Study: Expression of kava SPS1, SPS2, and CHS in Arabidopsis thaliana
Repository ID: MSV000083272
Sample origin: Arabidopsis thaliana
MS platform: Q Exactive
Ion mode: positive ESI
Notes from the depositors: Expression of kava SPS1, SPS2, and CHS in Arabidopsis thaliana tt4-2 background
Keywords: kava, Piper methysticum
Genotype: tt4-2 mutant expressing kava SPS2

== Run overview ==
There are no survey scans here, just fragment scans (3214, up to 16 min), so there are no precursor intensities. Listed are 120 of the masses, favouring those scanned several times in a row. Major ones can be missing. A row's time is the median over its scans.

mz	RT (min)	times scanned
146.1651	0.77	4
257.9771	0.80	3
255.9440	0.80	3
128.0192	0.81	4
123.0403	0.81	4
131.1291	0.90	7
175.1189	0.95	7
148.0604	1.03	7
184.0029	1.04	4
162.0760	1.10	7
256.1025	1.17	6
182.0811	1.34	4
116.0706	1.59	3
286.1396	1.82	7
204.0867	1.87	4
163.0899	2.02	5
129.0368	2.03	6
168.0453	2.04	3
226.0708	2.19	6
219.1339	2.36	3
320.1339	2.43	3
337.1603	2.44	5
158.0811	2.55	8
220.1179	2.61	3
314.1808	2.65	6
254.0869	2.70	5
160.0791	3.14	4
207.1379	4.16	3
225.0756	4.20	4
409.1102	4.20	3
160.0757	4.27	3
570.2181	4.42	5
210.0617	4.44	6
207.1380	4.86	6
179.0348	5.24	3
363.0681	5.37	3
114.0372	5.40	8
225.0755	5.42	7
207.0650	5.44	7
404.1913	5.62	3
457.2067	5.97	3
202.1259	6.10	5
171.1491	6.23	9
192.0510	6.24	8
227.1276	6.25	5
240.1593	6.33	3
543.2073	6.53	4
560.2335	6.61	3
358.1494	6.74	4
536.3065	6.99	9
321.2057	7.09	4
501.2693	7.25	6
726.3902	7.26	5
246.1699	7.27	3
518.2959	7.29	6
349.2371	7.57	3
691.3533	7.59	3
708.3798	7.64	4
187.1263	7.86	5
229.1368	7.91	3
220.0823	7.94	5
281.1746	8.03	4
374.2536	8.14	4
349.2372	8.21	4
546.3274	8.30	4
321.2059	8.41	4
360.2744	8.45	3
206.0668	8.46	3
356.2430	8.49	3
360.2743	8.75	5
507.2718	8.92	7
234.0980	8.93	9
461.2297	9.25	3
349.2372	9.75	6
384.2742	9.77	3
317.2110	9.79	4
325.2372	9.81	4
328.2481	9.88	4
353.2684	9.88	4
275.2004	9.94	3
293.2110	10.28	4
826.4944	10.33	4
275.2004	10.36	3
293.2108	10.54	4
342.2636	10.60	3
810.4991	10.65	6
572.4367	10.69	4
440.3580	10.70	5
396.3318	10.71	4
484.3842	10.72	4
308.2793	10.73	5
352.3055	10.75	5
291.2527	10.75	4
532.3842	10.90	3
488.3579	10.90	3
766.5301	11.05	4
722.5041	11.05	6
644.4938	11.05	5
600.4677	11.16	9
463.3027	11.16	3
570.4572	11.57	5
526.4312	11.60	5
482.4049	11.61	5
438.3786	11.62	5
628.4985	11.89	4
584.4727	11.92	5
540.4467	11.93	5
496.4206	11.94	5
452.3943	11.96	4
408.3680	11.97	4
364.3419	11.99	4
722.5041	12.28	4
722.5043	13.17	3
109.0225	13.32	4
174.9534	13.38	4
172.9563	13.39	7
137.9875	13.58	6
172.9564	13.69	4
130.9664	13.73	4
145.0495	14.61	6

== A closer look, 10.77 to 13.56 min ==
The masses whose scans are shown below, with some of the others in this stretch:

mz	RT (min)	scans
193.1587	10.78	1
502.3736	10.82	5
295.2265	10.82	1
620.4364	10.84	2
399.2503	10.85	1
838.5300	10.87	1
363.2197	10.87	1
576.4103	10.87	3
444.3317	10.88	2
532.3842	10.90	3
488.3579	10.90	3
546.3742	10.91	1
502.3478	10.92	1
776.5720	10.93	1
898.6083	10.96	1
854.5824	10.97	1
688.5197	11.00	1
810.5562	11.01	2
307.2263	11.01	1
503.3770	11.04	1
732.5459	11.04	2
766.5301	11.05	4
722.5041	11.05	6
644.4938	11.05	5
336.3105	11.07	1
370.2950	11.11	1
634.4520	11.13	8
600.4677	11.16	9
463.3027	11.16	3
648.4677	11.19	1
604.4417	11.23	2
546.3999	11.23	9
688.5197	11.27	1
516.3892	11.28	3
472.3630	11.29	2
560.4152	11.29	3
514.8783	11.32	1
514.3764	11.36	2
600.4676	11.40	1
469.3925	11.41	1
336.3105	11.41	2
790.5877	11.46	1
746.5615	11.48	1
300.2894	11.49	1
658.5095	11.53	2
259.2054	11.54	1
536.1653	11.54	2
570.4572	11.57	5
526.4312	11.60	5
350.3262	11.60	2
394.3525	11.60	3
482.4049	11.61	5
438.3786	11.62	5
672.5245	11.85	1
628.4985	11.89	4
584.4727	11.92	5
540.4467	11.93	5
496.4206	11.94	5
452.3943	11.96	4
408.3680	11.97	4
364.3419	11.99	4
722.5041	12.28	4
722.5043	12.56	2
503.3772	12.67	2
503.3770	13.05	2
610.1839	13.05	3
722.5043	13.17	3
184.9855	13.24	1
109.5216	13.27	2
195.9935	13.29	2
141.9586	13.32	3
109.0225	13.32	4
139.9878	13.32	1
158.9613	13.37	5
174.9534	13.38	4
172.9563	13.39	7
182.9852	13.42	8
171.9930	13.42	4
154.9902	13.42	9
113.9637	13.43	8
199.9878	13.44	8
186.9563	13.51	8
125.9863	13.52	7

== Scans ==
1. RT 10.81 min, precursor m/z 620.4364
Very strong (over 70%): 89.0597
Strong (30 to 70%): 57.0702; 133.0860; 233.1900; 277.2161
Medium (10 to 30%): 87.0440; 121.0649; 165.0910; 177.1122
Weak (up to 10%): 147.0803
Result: Level 3: related to the [M+NH4]+ ion of Nonoxynol-9, CCCCCCCCCc1ccc(OCCOCCOCCOCCOCCOCCOCCOCCOCCO)cc1, with -CH2 (-14.0157 Da). So [M+NH4]+ of C32H58O10. Suggests one CH2 fewer (demethylated form or lower homolog). The formula is firmer than the structure.
Assigned peaks: m/z 277.2161 C18H29O2+ | m/z 233.1900 C16H25O+ | m/z 177.1122 C8H17O4+ | m/z 165.0910 C10H13O2+ | m/z 147.0803 C10H11O+ | m/z 133.0860 C6H13O3+ | m/z 121.0649 C8H9O+ | m/z 89.0597 C4H9O2+ | m/z 87.0440 C4H7O2+ | m/z 57.0702 C4H9+

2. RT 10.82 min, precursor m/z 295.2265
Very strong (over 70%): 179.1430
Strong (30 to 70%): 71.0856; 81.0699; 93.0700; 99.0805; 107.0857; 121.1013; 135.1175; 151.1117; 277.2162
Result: C18H30O3, seen as [M+H]+: FA 18:3;O.
Assigned peaks: m/z 277.2162 C18H29O2+ (H2O lost) | m/z 179.1430 C12H19O+ (C6H12O2 lost) | m/z 151.1117 C10H15O+ (C8H16O2 lost) | m/z 135.1175 C10H15+ (C8H16O3 lost) | m/z 121.1013 C9H13+ (C9H18O3 lost) | m/z 107.0857 C8H11+ (C10H20O3 lost) | m/z 99.0805 C6H11O+ (C12H20O2 lost) | m/z 93.0700 C7H9+ | m/z 81.0699 C6H9+ | m/z 71.0856 C5H11+

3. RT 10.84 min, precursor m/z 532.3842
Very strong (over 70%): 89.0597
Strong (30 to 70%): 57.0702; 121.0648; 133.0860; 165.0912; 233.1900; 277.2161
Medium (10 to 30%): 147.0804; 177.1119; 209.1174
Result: [M+NH4]+ of C28H50O8, probably CC(C)(C)CC(C)(C)c1ccc(OCCOCCOCCOCCOCCOCCOCCO)cc1. Estimated probability 0.78.
Ranked candidates for C28H50O8 [M+NH4]+: 78% CC(C)(C)CC(C)(C)c1ccc(OCCOCCOCCOCCOCCOCCOCCO)cc1 | 22% other
Assigned peaks: m/z 277.2161 C18H29O2+ (*CCOCCOc1ccc(C(C)(C)CC(C)(C)C)cc1) | m/z 233.1900 C16H25O+ (*CCOc1ccc(C(C)(C)CC(C)(C)C)cc1) | m/z 209.1174 C12H17O3+ | m/z 165.0912 C10H13O2+ | m/z 147.0804 C10H11O+ | m/z 121.0648 C8H9O+ | m/z 57.0702 C4H9+ (*C(C)(C)C)

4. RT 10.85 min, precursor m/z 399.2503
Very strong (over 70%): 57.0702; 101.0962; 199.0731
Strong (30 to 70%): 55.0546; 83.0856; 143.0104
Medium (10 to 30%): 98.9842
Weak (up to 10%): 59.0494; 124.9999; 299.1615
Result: [M+H]+ of Tri(butoxyethyl)phosphate (C18H39O7P); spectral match. C(COCCCC)OP(=O)(OCCOCCCC)OCCOCCCC.
Assigned peaks: m/z 299.1615 C12H28O6P+ (C6H12O lost) | m/z 199.0731 C6H16O5P+ | m/z 143.0104 C2H8O5P+ | m/z 124.9999 C2H6O4P+ | m/z 101.0962 C6H13O+ | m/z 98.9842 H4O4P+ | m/z 83.0856 C6H11+ | m/z 59.0494 C3H7O+ | m/z 57.0702 C4H9+ | m/z 55.0546 C4H7+

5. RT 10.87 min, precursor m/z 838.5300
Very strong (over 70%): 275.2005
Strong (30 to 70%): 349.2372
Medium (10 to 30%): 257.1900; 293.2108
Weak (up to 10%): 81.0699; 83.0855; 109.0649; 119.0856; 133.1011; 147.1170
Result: By mass alone: 147.1170 C11H15+, 133.1011 C10H13+, 119.0856 C9H11+, 109.0649 C7H9O+, 83.0855 C6H11+, 81.0699 C6H9+.

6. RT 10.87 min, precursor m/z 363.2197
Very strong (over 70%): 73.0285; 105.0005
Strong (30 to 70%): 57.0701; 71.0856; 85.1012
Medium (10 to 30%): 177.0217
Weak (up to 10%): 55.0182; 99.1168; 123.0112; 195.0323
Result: Tentative composition C18H35O5S+. Estimated probability 0.80.
Ranked candidates for C18H34O5S [M+H]+: 17% CCCCCCCCCCCCOC(=O)CCS(=O)CCC(=O)O (in silico) | 83% other
Assigned peaks: m/z 177.0217 C6H9O4S+ (C12H26O lost) | m/z 123.0112 C3H7O3S+ | m/z 105.0005 C3H5O2S+ | m/z 85.1012 C6H13+ | m/z 73.0285 C3H5O2+ | m/z 71.0856 C5H11+ | m/z 57.0701 C4H9+ | m/z 55.0182 C3H3O+

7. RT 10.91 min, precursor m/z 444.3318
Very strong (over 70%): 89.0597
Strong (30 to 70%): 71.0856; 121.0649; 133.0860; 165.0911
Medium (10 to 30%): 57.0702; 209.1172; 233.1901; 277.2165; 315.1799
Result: [M+NH4]+ of C24H42O6, probably CC(C)(C)CC(C)(C)c1ccc(OCCOCCOCCOCCOCCO)cc1. Estimated probability 0.75.
Ranked candidates for C24H42O6 [M+NH4]+: 75% CC(C)(C)CC(C)(C)c1ccc(OCCOCCOCCOCCOCCO)cc1 | 25% other
Assigned peaks: m/z 315.1799 C16H27O6+ (*c1ccc(OCCOCCOCCOCCOCCO)cc1) | m/z 233.1901 C16H25O+ (*CCOc1ccc(C(C)(C)CC(C)(C)C)cc1) | m/z 209.1172 C12H17O3+ | m/z 165.0911 C10H13O2+ | m/z 121.0649 C8H9O+ | m/z 71.0856 C5H11+ (*CC(C)(C)C) | m/z 57.0702 C4H9+ (*C(C)(C)C)

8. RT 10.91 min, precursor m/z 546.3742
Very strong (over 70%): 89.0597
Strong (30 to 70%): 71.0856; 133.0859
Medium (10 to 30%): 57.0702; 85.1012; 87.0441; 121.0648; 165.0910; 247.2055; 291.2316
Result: By mass alone: 165.0910 C10H13O2+, 133.0859 C6H13O3+, 121.0648 C8H9O+, 89.0597 C4H9O2+, 87.0441 C4H7O2+, 85.1012 C6H13+, 71.0856 C5H11+, 57.0702 C4H9+. Possible markers: 133.0859 (polyethylene glycol unit), 89.0597 (polyethylene glycol unit). Ranked ion formulas (unconfirmed): C27H52N3O8+, score 0.40.

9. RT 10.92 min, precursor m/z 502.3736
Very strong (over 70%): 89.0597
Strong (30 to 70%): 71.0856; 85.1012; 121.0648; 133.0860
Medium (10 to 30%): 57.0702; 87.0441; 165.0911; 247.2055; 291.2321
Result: Likely formula C27H48O7 ([M+NH4]+, ion C27H52NO7+). Estimated probability 0.94.
Ranked candidates for C27H48O7 [M+NH4]+: 21% CCCCCCC(C)(C)c1ccc(OCCOCCOCCOCCOCCOCCO)cc1 | 14% CCCCCCCCCc1ccc(OCCOCCOCCOCCOCCOCCO)cc1 | 65% other
Assigned peaks: m/z 247.2055 C17H27O+ | m/z 165.0911 C10H13O2+ | m/z 121.0648 C8H9O+ | m/z 87.0441 C4H7O2+ | m/z 85.1012 C6H13+ | m/z 71.0856 C5H11+ | m/z 57.0702 C4H9+

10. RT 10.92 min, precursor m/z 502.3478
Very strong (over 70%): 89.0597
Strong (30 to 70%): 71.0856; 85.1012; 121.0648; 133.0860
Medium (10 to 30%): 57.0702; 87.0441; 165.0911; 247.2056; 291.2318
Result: By mass alone: 165.0911 C10H13O2+, 133.0860 C6H13O3+, 121.0648 C8H9O+, 89.0597 C4H9O2+, 87.0441 C4H7O2+, 85.1012 C6H13+, 71.0856 C5H11+, 57.0702 C4H9+. Possible markers: 133.0860 (polyethylene glycol unit), 89.0597 (polyethylene glycol unit). Ranked ion formulas (unconfirmed): C25H48N3O7+, score 0.09.

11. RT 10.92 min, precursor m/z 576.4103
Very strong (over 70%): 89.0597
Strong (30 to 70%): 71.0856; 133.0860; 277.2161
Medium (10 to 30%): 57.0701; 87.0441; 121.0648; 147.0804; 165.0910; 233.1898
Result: [M+NH4]+ of C30H54O9; best candidate, uncertain: Anapoe-X-114, CC(C)(C)CC(C)(C)c1ccc(OCCOCCOCCOCCOCCOCCOCCOCCO)cc1. Estimated probability 0.52.
Ranked candidates for C30H54O9 [M+NH4]+: 52% Anapoe-X-114, CC(C)(C)CC(C)(C)c1ccc(OCCOCCOCCOCCOCCOCCOCCOCCO)cc1 | 11% CCCCCCCCc1ccc(OCCOCCOCCOCCOCCOCCOCCOCCO)cc1 | 37% other
Assigned peaks: m/z 277.2161 C18H29O2+ | m/z 233.1898 C16H25O+ | m/z 165.0910 C10H13O2+ | m/z 147.0804 C10H11O+ | m/z 133.0860 C6H13O3+ | m/z 121.0648 C8H9O+ | m/z 89.0597 C4H9O2+ | m/z 87.0441 C4H7O2+ | m/z 71.0856 C5H11+ | m/z 57.0701 C4H9+

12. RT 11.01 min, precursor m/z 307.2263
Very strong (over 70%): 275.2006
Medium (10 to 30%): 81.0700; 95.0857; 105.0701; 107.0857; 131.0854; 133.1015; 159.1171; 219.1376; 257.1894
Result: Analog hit: FA 18:2;O3 | [M+H-2H2O]+ | delta +14.0157 | +CH2. That gives C19H31O3+. Reads as one more CH2 (methylated form or homolog). The scaffold is a hypothesis.
Assigned peaks: m/z 275.2006 C18H27O2+ (CH4O lost) | m/z 257.1894 C18H25O+ | m/z 159.1171 C12H15+ (C7H16O3 lost) | m/z 133.1015 C10H13+ (C9H18O3 lost) | m/z 131.0854 C10H11+ (C9H20O3 lost) | m/z 107.0857 C8H11+ | m/z 105.0701 C8H9+ | m/z 95.0857 C7H11+ | m/z 81.0700 C6H9+

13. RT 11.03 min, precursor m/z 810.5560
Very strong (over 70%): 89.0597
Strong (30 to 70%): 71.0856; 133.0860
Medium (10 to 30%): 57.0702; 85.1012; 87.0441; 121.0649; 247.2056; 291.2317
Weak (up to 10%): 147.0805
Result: Likely formula C41H76O14 ([M+NH4]+, ion C41H80NO14+). Estimated probability 0.93.
Ranked candidates for C41H76O14 [M+NH4]+: 46% CCCCCCCCCc1ccc(OCCOCCOCCOCCOCCOCCOCCOCCOCCOCCOCCOCCOCCO)cc1 | 7% CCCCCCC(C)(C)c1ccc(OCCOCCOCCOCCOCCOCCOCCOCCOCCOCCOCCOCCOCCO)cc1 | 5% CCC(C)CCC(CC)c1ccc(OCCOCCOCCOCCOCCOCCOCCOCCOCCOCCOCCOCCOCCO)cc1 | 4% CCCCCC(C)(CC)c1ccc(OCCOCCOCCOCCOCCOCCOCCOCCOCCOCCOCCOCCOCCO)cc1 | 38% other
Assigned peaks: m/z 291.2317 C19H31O2+ | m/z 247.2056 C17H27O+ | m/z 147.0805 C10H11O+ | m/z 133.0860 C6H13O3+ | m/z 121.0649 C8H9O+ | m/z 89.0597 C4H9O2+ | m/z 87.0441 C4H7O2+ | m/z 85.1012 C6H13+ | m/z 71.0856 C5H11+ | m/z 57.0702 C4H9+

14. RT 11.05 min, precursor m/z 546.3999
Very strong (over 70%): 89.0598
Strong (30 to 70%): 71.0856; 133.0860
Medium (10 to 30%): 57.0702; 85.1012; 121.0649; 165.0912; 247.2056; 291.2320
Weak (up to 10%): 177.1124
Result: Likely formula C29H52O8 ([M+NH4]+, ion C29H56NO8+). Estimated probability 0.98.
Ranked candidates for C29H52O8 [M+NH4]+: 49% CCCCCCCCCc1ccc(OCCOCCOCCOCCOCCOCCOCCO)cc1 | 6% CCCCCCC(C)(C)c1ccc(OCCOCCOCCOCCOCCOCCOCCO)cc1 | 5% CCC(C)CCC(CC)c1ccc(OCCOCCOCCOCCOCCOCCOCCO)cc1 | 3% CC(C)CCCCCCc1ccc(OCCOCCOCCOCCOCCOCCOCCO)cc1 | 37% other
Assigned peaks: m/z 291.2320 C19H31O2+ | m/z 247.2056 C17H27O+ | m/z 165.0912 C10H13O2+ | m/z 121.0649 C8H9O+ | m/z 85.1012 C6H13+ | m/z 71.0856 C5H11+ | m/z 57.0702 C4H9+

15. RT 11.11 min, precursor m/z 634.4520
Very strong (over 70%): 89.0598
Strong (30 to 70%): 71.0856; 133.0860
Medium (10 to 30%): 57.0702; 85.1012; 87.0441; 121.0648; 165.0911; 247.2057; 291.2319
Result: Putatively Nonoxynol-9 (C33H60O10, [M+NH4]+): CCCCCCCCCc1ccc(OCCOCCOCCOCCOCCOCCOCCOCCOCCO)cc1.
Assigned peaks: m/z 291.2319 C19H31O2+ (*CCOCCOc1ccc(CCCCCCCCC)cc1) | m/z 247.2057 C17H27O+ (*CCOc1ccc(CCCCCCCCC)cc1) | m/z 165.0911 C10H13O2+ | m/z 133.0860 C6H13O3+ (*CCOCCOCCO) | m/z 121.0648 C8H9O+ | m/z 89.0598 C4H9O2+ (*CCOCCO) | m/z 87.0441 C4H7O2+ | m/z 85.1012 C6H13+ (*CCCCCC) | m/z 71.0856 C5H11+ (*CCCCC) | m/z 57.0702 C4H9+ (*CCCC)

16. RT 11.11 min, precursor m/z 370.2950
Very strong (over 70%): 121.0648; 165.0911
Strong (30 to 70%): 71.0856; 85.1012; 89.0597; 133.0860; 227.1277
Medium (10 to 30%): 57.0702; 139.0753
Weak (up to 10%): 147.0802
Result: Likely formula C21H36O4 ([M+NH4]+, ion C21H40NO4+). Estimated probability 0.97.
Ranked candidates for C21H36O4 [M+NH4]+: 29% CCCCCCC(C)(C)c1ccc(OCCOCCOCCO)cc1 | 71% other
Assigned peaks: m/z 227.1277 C12H19O4+ (C9H21N lost) | m/z 165.0911 C10H13O2+ | m/z 147.0802 C10H11O+ | m/z 139.0753 C8H11O2+ | m/z 121.0648 C8H9O+ | m/z 85.1012 C6H13+ | m/z 71.0856 C5H11+ | m/z 57.0702 C4H9+

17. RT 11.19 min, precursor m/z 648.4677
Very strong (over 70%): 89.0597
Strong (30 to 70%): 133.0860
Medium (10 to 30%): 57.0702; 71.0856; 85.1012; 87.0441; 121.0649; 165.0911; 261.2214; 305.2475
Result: Level 3: related to the [M+NH4]+ ion of Nonoxynol-9, CCCCCCCCCc1ccc(OCCOCCOCCOCCOCCOCCOCCOCCOCCO)cc1, with +CH2 (+14.0157 Da). Formula C34H62O10, [M+NH4]+. Likely change: one more CH2 (methylated form or homolog). The scaffold is a hypothesis.
Assigned peaks: m/z 305.2475 C20H33O2+ | m/z 261.2214 C18H29O+ | m/z 165.0911 C10H13O2+ | m/z 121.0649 C8H9O+ | m/z 87.0441 C4H7O2+ | m/z 85.1012 C6H13+ | m/z 71.0856 C5H11+ | m/z 57.0702 C4H9+

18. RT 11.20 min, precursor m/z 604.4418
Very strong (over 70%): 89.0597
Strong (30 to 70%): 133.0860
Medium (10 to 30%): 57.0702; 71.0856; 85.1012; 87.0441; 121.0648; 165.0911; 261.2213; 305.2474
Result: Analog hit: Nonoxynol-9 | CCCCCCCCCc1ccc(OCCOCCOCCOCCOCCOCCOCCOCCOCCO)cc1 | [M+NH4]+ | delta -30.0106 | -CH2O. Ion C32H62NO9+, neutral C32H58O9.
Assigned peaks: m/z 305.2474 C20H33O2+ | m/z 261.2213 C18H29O+ | m/z 165.0911 C10H13O2+ | m/z 121.0648 C8H9O+ | m/z 87.0441 C4H7O2+ | m/z 85.1012 C6H13+ | m/z 71.0856 C5H11+ | m/z 57.0702 C4H9+

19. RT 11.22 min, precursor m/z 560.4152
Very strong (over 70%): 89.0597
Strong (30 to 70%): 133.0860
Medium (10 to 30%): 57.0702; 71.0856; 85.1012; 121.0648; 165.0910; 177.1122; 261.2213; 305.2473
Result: Likely formula C30H54O8 ([M+NH4]+, ion C30H58NO8+). Estimated probability 0.97.
Assigned peaks: m/z 305.2473 C20H33O2+ | m/z 261.2213 C18H29O+ | m/z 165.0910 C10H13O2+ | m/z 121.0648 C8H9O+ | m/z 85.1012 C6H13+ | m/z 71.0856 C5H11+ | m/z 57.0702 C4H9+

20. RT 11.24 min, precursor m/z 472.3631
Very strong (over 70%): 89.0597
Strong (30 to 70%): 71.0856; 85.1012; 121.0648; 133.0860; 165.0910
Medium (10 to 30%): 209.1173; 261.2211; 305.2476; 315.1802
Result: Likely formula C26H46O6 ([M+NH4]+, ion C26H50NO6+). Estimated probability 0.98.
Ranked candidates for C26H46O6 [M+NH4]+: 7% CCCCCCCC(C)(C)c1ccc(OCCOCCOCCOCCOCCO)cc1 (in silico) | 6% CCCCCCCCCCc1ccc(OCCOCCOCCOCCOCCO)cc1 (in silico) | 87% other
Assigned peaks: m/z 315.1802 C16H27O6+ (C10H23N lost) | m/z 209.1173 C12H17O3+ | m/z 165.0910 C10H13O2+ | m/z 121.0648 C8H9O+ | m/z 85.1012 C6H13+ | m/z 71.0856 C5H11+

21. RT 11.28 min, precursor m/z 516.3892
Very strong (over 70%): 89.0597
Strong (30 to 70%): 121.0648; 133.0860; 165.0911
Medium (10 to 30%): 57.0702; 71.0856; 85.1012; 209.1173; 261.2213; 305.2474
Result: Likely formula C28H50O7 ([M+NH4]+, ion C28H54NO7+). Estimated probability 0.99.
Ranked candidates for C28H50O7 [M+NH4]+: 15% CCCCCCCCCCc1ccc(OCCOCCOCCOCCOCCOCCO)cc1 | 85% other
Assigned peaks: m/z 261.2213 C18H29O+ | m/z 209.1173 C12H17O3+ | m/z 165.0911 C10H13O2+ | m/z 121.0648 C8H9O+ | m/z 85.1012 C6H13+ | m/z 71.0856 C5H11+ | m/z 57.0702 C4H9+

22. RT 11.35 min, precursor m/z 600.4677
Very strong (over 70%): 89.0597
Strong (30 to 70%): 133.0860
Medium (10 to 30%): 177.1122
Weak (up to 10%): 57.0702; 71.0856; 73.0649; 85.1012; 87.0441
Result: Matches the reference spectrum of Polidocanol. Formula C30H62O10, ion [M+NH4]+, structure CCCCCCCCCCCCOCCOCCOCCOCCOCCOCCOCCOCCOCCO. Branching and double-bond position are not determined by this spectrum.
Assigned peaks: m/z 177.1122 C8H17O4+ | m/z 133.0860 C6H13O3+ | m/z 89.0597 C4H9O2+ | m/z 85.1012 C6H13+ | m/z 73.0649 C4H9O+ | m/z 71.0856 C5H11+ | m/z 57.0702 C4H9+

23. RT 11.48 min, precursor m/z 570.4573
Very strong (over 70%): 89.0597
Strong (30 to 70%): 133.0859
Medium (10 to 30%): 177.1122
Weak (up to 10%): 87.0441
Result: Likely formula C29H60O9 ([M+NH4]+, ion C29H64NO9+). Estimated probability 0.96. Class: Organooxygen compounds.
Ranked candidates for C29H60O9 [M+NH4]+: 26% CCCCCCCCCCCC(C)OCCOCCOCCOCCOCCOCCOCCOCCO | 14% CCCCCCCCCCCCCOCCOCCOCCOCCOCCOCCOCCOCCO | 4% CCCCCCCCCCC(CC)OCCOCCOCCOCCOCCOCCOCCOCCO (in silico) | 3% CCCCCCC(CCCCCC)OCCOCCOCCOCCOCCOCCOCCOCCO (in silico) | 53% other
Assigned peaks: m/z 177.1122 C8H17O4+ | m/z 133.0859 C6H13O3+ | m/z 89.0597 C4H9O2+

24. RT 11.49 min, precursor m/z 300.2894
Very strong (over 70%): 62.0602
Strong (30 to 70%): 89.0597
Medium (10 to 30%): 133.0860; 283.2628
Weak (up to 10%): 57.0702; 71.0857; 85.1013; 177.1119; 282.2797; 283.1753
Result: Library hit: Palmitoylethanolamide; C18H37NO2; [M+H]+; CCCCCCCCCCCCCCCC(=O)NCCO. Chain, branch and double-bond positions are not determined.
Assigned peaks: m/z 283.2628 C18H35O2+ (NH3 lost) | m/z 282.2797 C18H36NO+ (H2O lost) | m/z 85.1013 C6H13+ | m/z 71.0857 C5H11+ | m/z 62.0602 C2H8NO+ | m/z 57.0702 C4H9+

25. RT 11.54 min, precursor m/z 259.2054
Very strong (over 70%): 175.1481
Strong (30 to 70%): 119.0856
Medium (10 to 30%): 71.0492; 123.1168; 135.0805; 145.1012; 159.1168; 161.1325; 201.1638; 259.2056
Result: Ion formula C18H27O+; adduct and structure open. Estimated probability 1.00. Class: Prenol lipids.
Assigned peaks: m/z 259.2056 C18H27O+ precursor | m/z 201.1638 C15H21+ (C3H6O lost) | m/z 175.1481 C13H19+ (C5H8O lost) | m/z 161.1325 C12H17+ (C6H10O lost) | m/z 159.1168 C12H15+ (C6H12O lost) | m/z 145.1012 C11H13+ (C7H14O lost) | m/z 135.0805 C9H11O+ (C9H16 lost) | m/z 123.1168 C9H15+ (C9H12O lost) | m/z 119.0856 C9H11+ (C9H16O lost) | m/z 71.0492 C4H7O+ (C14H20 lost)

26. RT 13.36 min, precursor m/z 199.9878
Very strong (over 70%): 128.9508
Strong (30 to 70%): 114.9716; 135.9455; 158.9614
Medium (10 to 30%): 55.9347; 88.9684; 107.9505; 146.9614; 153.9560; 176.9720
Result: Likely inorganic or metal-containing ion. Estimated probability 0.80.

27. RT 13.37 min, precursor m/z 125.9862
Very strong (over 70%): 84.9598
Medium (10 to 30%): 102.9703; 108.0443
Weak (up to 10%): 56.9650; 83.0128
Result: Likely calcium adduct ion: CaC3H4NO2+. Estimated probability 0.65.

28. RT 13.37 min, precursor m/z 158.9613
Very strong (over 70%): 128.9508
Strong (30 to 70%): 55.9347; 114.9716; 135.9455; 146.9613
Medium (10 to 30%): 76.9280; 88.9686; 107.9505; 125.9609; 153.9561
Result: Likely salt cluster ion. Estimated probability 0.80.

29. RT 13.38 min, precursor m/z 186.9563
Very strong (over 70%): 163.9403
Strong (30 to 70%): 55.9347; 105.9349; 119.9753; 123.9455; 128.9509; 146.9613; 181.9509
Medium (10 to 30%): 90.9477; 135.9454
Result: Likely inorganic or metal-containing ion. Estimated probability 0.80.

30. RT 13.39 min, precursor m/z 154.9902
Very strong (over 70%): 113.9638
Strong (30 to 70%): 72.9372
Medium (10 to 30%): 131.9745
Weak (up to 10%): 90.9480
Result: Likely inorganic or metal-containing ion. Estimated probability 0.80.

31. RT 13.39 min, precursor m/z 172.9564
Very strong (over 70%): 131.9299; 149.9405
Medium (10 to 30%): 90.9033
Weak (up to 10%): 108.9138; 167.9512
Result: Likely inorganic or metal-containing ion. Estimated probability 0.80.

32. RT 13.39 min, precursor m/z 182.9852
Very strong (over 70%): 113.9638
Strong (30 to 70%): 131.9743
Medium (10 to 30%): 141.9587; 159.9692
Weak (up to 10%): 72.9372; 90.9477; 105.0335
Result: Likely inorganic or metal-containing ion. Estimated probability 0.80.

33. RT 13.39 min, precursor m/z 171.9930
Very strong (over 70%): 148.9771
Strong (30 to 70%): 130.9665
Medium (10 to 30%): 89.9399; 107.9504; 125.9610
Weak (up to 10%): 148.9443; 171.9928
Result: Likely inorganic or metal-containing ion. Estimated probability 0.80.

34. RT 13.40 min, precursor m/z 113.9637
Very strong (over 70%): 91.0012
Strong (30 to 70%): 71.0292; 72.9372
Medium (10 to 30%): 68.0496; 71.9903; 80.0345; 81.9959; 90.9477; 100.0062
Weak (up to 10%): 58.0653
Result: Likely iron adduct ion: FeC2H4NO+. A better scan would help confirm this. Estimated probability 0.95.

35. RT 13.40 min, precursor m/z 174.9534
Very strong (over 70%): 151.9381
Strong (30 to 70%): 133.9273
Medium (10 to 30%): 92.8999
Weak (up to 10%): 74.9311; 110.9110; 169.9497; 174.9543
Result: Likely inorganic or metal-containing ion. Estimated probability 0.80.

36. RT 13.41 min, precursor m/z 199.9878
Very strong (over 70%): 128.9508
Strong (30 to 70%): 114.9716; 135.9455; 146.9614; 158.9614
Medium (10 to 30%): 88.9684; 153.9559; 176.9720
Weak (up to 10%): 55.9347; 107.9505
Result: Likely inorganic or metal-containing ion. Estimated probability 0.80.

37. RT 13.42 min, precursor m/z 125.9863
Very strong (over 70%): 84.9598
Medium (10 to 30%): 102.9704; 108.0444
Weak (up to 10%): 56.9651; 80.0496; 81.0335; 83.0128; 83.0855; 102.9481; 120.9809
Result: Likely calcium adduct ion: CaC3H4NO2+. Estimated probability 0.65.

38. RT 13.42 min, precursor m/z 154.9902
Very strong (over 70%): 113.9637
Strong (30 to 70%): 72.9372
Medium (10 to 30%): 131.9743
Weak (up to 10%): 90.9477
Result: Likely inorganic or metal-containing ion. Estimated probability 0.80.

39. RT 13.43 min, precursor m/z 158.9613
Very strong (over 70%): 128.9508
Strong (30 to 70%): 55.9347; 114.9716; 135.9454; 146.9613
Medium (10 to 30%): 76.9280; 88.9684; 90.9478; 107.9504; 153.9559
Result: Likely salt cluster ion. Estimated probability 0.80.

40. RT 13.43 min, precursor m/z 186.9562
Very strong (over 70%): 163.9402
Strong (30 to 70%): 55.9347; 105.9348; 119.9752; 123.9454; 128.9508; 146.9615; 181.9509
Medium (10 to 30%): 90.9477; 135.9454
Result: Likely inorganic or metal-containing ion. Estimated probability 0.80.

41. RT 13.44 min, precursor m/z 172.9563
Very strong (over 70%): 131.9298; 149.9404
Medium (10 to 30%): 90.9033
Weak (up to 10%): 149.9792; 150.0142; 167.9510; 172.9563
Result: Likely inorganic or metal-containing ion. Estimated probability 0.80.

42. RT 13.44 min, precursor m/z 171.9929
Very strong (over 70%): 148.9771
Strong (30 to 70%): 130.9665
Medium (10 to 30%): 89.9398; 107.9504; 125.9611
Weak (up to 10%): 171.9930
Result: Likely inorganic or metal-containing ion. Estimated probability 0.80.

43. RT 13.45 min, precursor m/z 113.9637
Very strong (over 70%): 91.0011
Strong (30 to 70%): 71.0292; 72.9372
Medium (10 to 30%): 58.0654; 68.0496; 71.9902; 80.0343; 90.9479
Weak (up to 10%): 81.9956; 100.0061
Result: Likely iron adduct ion: FeC2H4NO+. A better scan would help confirm this. Estimated probability 0.95.

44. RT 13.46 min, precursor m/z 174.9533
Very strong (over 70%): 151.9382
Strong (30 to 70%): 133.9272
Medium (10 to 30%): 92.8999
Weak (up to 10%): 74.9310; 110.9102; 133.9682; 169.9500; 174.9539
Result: Likely inorganic or metal-containing ion. Estimated probability 0.80.

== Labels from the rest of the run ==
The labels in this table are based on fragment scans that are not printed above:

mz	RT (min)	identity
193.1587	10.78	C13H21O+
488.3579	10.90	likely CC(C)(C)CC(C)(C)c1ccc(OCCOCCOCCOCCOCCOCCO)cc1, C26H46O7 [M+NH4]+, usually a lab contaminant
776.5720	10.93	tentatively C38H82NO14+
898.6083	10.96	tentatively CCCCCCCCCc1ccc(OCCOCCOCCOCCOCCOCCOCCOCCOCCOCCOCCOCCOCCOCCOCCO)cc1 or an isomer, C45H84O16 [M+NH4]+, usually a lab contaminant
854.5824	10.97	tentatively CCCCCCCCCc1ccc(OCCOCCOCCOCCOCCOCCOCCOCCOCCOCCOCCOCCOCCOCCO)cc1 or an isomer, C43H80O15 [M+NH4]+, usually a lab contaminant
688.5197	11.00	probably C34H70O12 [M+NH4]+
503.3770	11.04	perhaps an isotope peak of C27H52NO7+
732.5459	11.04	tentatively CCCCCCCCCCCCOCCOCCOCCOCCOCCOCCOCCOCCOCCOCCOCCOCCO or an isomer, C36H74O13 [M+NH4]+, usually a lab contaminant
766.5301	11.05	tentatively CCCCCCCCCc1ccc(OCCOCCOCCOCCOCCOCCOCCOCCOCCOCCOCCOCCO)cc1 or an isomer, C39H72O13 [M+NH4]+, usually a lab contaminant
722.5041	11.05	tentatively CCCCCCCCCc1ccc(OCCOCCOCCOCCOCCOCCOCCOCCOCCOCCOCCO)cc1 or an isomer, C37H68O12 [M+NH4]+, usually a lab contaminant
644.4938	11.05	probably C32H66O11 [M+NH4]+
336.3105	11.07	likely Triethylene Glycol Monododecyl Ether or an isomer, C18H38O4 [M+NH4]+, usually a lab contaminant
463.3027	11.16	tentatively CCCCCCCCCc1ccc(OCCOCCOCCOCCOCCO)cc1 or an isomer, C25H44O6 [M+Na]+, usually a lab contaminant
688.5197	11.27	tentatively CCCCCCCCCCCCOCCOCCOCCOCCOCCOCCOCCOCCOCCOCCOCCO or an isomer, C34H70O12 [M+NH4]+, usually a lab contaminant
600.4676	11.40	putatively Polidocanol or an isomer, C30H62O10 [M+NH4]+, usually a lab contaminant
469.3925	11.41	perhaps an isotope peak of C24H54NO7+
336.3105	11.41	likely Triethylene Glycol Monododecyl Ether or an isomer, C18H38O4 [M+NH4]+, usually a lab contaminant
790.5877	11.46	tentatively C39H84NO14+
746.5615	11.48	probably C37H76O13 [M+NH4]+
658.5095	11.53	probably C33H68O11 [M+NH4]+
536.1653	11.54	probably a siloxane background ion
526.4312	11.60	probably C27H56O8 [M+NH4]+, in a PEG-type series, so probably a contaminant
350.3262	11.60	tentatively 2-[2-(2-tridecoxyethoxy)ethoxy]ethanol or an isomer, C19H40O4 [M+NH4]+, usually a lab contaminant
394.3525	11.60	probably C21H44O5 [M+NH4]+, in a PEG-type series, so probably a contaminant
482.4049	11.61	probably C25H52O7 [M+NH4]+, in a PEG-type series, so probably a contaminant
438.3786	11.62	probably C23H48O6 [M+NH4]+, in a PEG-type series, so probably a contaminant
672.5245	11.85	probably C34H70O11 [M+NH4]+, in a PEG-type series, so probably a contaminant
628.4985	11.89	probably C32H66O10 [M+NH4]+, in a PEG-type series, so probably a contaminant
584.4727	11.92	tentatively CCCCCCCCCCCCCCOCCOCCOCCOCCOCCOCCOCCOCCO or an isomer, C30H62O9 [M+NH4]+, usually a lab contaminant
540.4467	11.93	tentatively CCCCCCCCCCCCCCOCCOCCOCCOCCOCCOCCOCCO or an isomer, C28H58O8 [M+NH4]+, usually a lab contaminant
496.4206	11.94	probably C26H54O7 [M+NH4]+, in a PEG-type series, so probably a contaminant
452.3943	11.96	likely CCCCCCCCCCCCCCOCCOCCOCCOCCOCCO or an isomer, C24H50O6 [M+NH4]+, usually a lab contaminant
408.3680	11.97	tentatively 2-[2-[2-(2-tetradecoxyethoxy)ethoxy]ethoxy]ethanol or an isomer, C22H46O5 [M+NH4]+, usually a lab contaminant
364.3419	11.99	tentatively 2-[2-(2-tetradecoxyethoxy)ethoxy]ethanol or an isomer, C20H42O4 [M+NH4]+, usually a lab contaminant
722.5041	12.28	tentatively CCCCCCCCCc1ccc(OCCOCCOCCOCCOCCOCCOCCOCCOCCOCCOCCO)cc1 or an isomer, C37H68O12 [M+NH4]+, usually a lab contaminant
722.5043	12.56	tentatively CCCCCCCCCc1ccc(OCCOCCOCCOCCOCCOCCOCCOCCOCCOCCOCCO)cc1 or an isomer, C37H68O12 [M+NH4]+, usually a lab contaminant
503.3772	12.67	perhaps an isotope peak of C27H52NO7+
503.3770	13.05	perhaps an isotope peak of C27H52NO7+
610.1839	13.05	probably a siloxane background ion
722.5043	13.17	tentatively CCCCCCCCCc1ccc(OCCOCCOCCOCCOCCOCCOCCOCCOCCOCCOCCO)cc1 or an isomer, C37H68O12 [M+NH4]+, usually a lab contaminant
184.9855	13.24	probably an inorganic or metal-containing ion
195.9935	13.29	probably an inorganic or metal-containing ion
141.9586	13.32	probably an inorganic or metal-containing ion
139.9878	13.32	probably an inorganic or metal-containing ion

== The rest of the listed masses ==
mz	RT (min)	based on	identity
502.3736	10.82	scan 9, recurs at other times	probably C27H48O7 [M+NH4]+ (perhaps background, or a peak's tail)
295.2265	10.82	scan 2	putatively FA 18:3;O, C18H30O3 [M+H]+
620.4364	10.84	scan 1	probably C32H58O10 [M+NH4]+, in a PEG-type series, so probably a contaminant
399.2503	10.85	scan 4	putatively Tri(butoxyethyl)phosphate, C18H39O7P [M+H]+, usually a lab contaminant
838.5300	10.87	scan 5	unknown
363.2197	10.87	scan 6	tentatively C18H35O5S+
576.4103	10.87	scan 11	tentatively Anapoe-X-114, C30H54O9 [M+NH4]+, usually a lab contaminant
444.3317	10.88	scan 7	likely CC(C)(C)CC(C)(C)c1ccc(OCCOCCOCCOCCOCCO)cc1, C24H42O6 [M+NH4]+, usually a lab contaminant
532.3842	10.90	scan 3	likely CC(C)(C)CC(C)(C)c1ccc(OCCOCCOCCOCCOCCOCCOCCO)cc1, C28H50O8 [M+NH4]+, usually a lab contaminant
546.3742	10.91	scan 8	unknown
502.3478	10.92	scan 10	unknown
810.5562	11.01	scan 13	probably C41H76O14 [M+NH4]+
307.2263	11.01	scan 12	C19H31O3+
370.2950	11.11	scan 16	probably C21H36O4 [M+NH4]+
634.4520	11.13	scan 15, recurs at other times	putatively Nonoxynol-9, C33H60O10 [M+NH4]+, usually a lab contaminant (perhaps background, or a peak's tail)
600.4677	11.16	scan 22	putatively Polidocanol or an isomer, C30H62O10 [M+NH4]+, usually a lab contaminant
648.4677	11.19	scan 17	probably C34H62O10 [M+NH4]+, in a PEG-type series, so probably a contaminant
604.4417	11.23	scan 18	probably C32H58O9 [M+NH4]+, in a PEG-type series, so probably a contaminant
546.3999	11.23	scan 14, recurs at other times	probably C29H52O8 [M+NH4]+ (perhaps background, or a peak's tail)
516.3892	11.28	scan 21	probably C28H50O7 [M+NH4]+, in a PEG-type series, so probably a contaminant
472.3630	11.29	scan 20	probably C26H46O6 [M+NH4]+, in a PEG-type series, so probably a contaminant
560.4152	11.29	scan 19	probably C30H54O8 [M+NH4]+, in a PEG-type series, so probably a contaminant
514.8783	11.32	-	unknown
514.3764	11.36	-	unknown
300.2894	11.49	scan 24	putatively Palmitoylethanolamide or an isomer, C18H37NO2 [M+H]+
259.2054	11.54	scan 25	C18H27O+
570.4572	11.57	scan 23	probably C29H60O9 [M+NH4]+, in a PEG-type series, so probably a contaminant
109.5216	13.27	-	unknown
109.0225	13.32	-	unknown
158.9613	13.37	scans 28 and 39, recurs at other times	probably a salt cluster ion (perhaps background, or a peak's tail)
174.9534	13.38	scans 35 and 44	probably an inorganic or metal-containing ion
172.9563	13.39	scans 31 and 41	probably an inorganic or metal-containing ion
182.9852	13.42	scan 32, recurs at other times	probably an inorganic or metal-containing ion (perhaps background, or a peak's tail)
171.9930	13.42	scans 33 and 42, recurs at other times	probably an inorganic or metal-containing ion (perhaps background, or a peak's tail)
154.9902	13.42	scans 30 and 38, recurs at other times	probably an inorganic or metal-containing ion (perhaps background, or a peak's tail)
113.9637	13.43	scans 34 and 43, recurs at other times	probably an iron adduct ion (perhaps background, or a peak's tail)
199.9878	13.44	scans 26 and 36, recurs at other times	probably an inorganic or metal-containing ion (perhaps background, or a peak's tail)
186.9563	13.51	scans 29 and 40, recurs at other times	probably an inorganic or metal-containing ion (perhaps background, or a peak's tail)
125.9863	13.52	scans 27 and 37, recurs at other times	probably a calcium adduct ion (perhaps background, or a peak's tail)